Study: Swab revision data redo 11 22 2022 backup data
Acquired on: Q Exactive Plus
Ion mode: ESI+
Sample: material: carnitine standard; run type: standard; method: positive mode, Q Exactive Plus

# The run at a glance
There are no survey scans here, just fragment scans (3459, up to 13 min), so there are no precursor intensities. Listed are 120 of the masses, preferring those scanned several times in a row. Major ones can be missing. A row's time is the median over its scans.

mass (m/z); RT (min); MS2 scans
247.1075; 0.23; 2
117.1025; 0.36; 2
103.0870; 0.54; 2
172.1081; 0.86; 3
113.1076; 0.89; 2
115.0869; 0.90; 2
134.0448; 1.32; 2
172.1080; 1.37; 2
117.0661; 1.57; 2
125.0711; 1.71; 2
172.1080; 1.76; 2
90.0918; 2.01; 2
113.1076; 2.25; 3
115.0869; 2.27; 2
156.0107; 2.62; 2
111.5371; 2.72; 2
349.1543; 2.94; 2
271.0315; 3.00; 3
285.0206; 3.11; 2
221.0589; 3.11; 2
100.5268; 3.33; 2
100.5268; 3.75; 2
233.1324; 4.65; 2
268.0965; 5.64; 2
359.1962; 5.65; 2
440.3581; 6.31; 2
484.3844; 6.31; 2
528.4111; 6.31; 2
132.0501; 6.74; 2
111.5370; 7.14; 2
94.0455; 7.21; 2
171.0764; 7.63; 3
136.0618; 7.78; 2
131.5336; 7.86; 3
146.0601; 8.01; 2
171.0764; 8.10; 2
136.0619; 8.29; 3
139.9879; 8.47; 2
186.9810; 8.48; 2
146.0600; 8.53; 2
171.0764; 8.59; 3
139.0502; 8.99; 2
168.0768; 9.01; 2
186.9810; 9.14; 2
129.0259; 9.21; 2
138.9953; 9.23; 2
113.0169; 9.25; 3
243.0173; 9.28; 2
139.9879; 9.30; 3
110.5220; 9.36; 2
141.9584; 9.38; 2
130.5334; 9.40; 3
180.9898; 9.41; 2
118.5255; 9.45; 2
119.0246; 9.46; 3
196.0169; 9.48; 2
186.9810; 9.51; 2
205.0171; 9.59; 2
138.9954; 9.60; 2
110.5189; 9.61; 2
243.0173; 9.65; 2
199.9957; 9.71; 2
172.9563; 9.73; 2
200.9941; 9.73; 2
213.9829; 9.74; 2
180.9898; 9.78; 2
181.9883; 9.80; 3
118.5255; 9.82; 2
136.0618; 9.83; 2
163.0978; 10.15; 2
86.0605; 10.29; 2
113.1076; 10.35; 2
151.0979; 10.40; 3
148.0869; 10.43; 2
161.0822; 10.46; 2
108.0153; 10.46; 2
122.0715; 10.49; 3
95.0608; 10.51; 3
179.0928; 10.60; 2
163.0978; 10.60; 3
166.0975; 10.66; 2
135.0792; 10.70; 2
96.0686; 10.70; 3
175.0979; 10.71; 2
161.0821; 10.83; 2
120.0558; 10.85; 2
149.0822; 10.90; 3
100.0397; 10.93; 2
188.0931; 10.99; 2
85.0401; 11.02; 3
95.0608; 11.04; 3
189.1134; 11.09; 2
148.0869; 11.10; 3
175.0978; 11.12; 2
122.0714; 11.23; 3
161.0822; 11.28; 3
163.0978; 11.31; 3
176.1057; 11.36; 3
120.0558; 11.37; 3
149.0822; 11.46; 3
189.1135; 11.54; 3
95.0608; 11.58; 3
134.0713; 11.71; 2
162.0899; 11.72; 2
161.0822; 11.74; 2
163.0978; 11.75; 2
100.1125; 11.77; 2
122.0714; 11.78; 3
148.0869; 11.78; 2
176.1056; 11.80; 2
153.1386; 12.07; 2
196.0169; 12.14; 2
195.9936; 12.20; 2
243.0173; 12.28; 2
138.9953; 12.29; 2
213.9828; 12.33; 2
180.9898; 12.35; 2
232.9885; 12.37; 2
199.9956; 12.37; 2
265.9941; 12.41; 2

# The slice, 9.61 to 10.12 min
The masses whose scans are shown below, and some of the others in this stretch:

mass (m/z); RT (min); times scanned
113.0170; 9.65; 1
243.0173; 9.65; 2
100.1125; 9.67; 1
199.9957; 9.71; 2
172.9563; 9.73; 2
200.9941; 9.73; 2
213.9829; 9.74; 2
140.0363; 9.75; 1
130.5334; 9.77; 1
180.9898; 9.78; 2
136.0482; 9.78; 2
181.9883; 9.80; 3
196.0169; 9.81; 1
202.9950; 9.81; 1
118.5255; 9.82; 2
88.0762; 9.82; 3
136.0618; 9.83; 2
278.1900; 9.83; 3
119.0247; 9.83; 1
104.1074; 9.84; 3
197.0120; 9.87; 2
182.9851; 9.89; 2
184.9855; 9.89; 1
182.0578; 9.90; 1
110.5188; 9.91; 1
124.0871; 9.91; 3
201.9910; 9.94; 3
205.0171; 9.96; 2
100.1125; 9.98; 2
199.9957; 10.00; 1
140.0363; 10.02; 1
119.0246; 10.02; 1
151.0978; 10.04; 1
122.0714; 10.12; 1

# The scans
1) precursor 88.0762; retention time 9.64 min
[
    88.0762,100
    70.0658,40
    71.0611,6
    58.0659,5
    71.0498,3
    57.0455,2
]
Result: Assigned ions: 71.0498 C4H7O+, 70.0658 C4H8N+, 58.0659 C3H8N+. Ion C4H10NO+, likely [M+H]+ of C4H9NO; structure open.
Ranked candidates for C4H9NO [M+H]+: 0.06 3-iminobutan-2-ol, CC(=N)C(C)O; 0.06 4-iminobutan-2-ol, CC(O)CC=N; 0.05 4-iminobutan-1-ol, N=CCCCO; 0.83 something else

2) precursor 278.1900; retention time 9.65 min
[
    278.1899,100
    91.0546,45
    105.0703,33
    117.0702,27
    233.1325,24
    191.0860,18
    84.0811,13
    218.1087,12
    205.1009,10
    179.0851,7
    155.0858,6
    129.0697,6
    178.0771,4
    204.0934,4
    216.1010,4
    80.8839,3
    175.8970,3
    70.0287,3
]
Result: The precursor loses C2H7N (dimethylamine or ethylamine) to 233.1325. Diagnostic: 91.0546 benzyl/tropylium. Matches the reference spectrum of Amitriptyline. Formula C20H23N, ion [M+H]+, structure CN(C)CCC=C1c2ccccc2CCc2ccccc21. A positional isomer or stereoisomer could give the same spectrum.

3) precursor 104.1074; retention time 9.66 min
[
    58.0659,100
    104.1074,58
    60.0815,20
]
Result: Fragment formulas: 60.0815 C3H10N+, 58.0659 C3H8N+. Composition C5H14NO+; not identified further. Class: Organonitrogen compounds.

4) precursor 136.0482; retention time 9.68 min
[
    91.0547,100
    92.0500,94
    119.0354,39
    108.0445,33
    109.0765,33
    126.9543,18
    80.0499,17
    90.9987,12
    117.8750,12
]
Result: Unassigned.

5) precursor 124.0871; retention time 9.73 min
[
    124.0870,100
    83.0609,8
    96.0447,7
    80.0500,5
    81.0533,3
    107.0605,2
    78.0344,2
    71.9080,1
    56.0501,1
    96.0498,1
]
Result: Assigned ions: 107.0605 C6H7N2+, 83.0609 C4H7N2+, 80.0500 C5H6N+. Composition C6H10N3+; not identified further.

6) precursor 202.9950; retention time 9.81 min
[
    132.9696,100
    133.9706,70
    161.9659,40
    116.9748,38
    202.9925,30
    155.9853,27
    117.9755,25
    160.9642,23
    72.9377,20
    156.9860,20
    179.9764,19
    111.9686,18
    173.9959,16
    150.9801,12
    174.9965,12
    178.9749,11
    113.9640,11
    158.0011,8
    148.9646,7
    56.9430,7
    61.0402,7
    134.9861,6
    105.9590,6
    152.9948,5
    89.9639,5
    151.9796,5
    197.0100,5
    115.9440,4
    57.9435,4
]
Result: Likely inorganic or metal-containing ion.

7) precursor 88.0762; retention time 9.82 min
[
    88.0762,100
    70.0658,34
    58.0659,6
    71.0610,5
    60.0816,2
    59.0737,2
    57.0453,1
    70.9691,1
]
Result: Precursor loses H2O to 70.0658, CH2O to 58.0659. Peaks explained: 70.0658 C4H8N+, 60.0816 C3H10N+, 58.0659 C3H8N+. Ion C4H10NO+, likely [M+H]+ of C4H9NO; structure open.
Ranked candidates for C4H9NO [M+H]+: 0.06 3-iminobutan-2-ol, CC(=N)C(C)O; 0.06 4-iminobutan-2-ol, CC(O)CC=N; 0.05 4-iminobutan-1-ol, N=CCCCO; 0.83 something else

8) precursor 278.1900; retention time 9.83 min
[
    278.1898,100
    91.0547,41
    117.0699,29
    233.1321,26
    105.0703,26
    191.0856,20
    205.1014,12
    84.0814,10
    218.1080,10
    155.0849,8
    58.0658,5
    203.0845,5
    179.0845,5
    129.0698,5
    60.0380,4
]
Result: Peaks explained: 233.1321 C18H17+, 117.0699 C9H9+, 105.0703 C8H9+, 91.0547 C7H7+. [M+H]+ of Amitriptyline (C20H23N); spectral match. CN(C)CCC=C1c2ccccc2CCc2ccccc21 No standard was run, so an isomer is possible.

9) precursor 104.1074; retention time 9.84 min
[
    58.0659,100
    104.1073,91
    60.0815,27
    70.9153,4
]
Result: Assigned ions: 60.0815 C3H10N+, 58.0659 C3H8N+. Composition C5H14NO+; not identified further. Class: Organonitrogen compounds.

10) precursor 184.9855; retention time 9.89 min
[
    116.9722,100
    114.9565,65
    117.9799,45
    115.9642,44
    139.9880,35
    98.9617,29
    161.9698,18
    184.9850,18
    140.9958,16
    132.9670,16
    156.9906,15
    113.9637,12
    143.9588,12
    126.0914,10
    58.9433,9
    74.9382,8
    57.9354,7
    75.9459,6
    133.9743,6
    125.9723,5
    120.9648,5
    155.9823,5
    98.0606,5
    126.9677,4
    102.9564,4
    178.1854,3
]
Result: Likely inorganic or metal-containing ion.

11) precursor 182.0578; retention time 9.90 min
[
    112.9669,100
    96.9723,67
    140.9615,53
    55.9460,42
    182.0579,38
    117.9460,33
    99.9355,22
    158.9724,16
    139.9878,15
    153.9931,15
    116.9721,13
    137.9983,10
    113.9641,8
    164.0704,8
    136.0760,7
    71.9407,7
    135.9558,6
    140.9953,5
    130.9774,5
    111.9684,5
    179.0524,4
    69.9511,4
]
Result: Composition C7H13KNO2+; not identified further. Another ion of the same compound would help confirm this. Some main peaks are unassigned, so the spectrum may be mixed.

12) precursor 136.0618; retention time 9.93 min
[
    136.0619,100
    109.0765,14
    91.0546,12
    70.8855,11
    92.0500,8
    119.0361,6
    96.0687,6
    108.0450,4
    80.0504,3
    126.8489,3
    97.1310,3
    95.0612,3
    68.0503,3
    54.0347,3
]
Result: Precursor loses NH3 to 119.0361. Assigned product ions: 119.0361 C5H3N4+, 54.0347 C3H4N+. Tentative composition C5H6N5+.

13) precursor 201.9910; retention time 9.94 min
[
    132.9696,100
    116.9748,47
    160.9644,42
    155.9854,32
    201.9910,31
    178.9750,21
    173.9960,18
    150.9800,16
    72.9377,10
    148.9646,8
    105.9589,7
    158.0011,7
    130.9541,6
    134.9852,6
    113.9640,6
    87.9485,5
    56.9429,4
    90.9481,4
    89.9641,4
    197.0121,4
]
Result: Likely inorganic or metal-containing ion.

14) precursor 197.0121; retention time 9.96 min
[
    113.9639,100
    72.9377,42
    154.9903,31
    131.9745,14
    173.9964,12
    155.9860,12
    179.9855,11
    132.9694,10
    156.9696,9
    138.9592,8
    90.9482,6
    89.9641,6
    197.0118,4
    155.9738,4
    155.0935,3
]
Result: Likely inorganic or metal-containing ion.

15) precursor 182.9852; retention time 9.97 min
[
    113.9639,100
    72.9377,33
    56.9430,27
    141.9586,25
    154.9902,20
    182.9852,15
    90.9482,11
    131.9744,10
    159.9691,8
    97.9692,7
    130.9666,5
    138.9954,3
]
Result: Likely inorganic or metal-containing ion.

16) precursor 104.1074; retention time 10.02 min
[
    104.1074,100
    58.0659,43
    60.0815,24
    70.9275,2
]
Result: Fragment formulas: 60.0815 C3H10N+, 58.0659 C3H8N+. Best structure, with high confidence: Choline, C[N+](C)(C)CCO (C5H14NO, [M]+). Class: Organonitrogen compounds.
Ranked candidates for C5H14NO [M]+: 0.95 Choline, C[N+](C)(C)CCO; 0.05 something else

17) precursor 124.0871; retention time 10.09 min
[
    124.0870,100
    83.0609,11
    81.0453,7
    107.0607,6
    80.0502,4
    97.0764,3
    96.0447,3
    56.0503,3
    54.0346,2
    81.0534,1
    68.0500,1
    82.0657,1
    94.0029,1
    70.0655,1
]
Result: Fragment formulas: 107.0607 C6H7N2+, 97.0764 C5H9N2+, 83.0609 C4H7N2+, 81.0453 C4H5N2+, 80.0502 C5H6N+, 56.0503 C3H6N+. Composition C6H10N3+; not identified further.

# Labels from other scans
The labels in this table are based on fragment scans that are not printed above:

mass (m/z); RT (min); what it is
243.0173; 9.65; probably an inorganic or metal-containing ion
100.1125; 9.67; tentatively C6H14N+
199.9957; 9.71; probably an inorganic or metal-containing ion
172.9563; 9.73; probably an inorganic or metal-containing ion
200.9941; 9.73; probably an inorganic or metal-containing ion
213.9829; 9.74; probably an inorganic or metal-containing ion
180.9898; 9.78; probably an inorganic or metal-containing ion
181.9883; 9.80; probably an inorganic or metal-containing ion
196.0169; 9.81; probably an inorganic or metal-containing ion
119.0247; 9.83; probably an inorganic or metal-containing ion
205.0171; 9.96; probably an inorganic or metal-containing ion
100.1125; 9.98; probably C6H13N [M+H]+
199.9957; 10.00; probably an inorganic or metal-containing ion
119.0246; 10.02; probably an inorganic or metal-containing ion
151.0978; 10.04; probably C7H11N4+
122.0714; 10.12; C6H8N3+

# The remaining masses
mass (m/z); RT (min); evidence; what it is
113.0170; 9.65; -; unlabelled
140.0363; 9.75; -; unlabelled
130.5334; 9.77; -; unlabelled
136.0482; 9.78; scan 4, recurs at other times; unlabelled (perhaps background, or a peak's tail)
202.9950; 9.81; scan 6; probably an inorganic or metal-containing ion
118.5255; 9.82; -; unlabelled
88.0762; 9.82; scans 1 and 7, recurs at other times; probably C4H9NO [M+H]+ (perhaps background, or a peak's tail)
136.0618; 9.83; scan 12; tentatively C5H6N5+
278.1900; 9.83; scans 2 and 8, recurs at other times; putatively Amitriptyline, C20H23N [M+H]+ (perhaps background, or a peak's tail)
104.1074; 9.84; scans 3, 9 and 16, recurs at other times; Choline, C5H14NO [M]+ (perhaps background, or a peak's tail)
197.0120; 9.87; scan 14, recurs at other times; probably an inorganic or metal-containing ion (perhaps background, or a peak's tail)
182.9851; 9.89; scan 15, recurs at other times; probably an inorganic or metal-containing ion (perhaps background, or a peak's tail)
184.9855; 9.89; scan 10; probably an inorganic or metal-containing ion
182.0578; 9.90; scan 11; probably C7H13KNO2+ (the spectrum may be mixed)
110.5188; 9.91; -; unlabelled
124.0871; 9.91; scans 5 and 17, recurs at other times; C6H10N3+ (perhaps background, or a peak's tail)
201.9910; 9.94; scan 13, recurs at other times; probably an inorganic or metal-containing ion (perhaps background, or a peak's tail)
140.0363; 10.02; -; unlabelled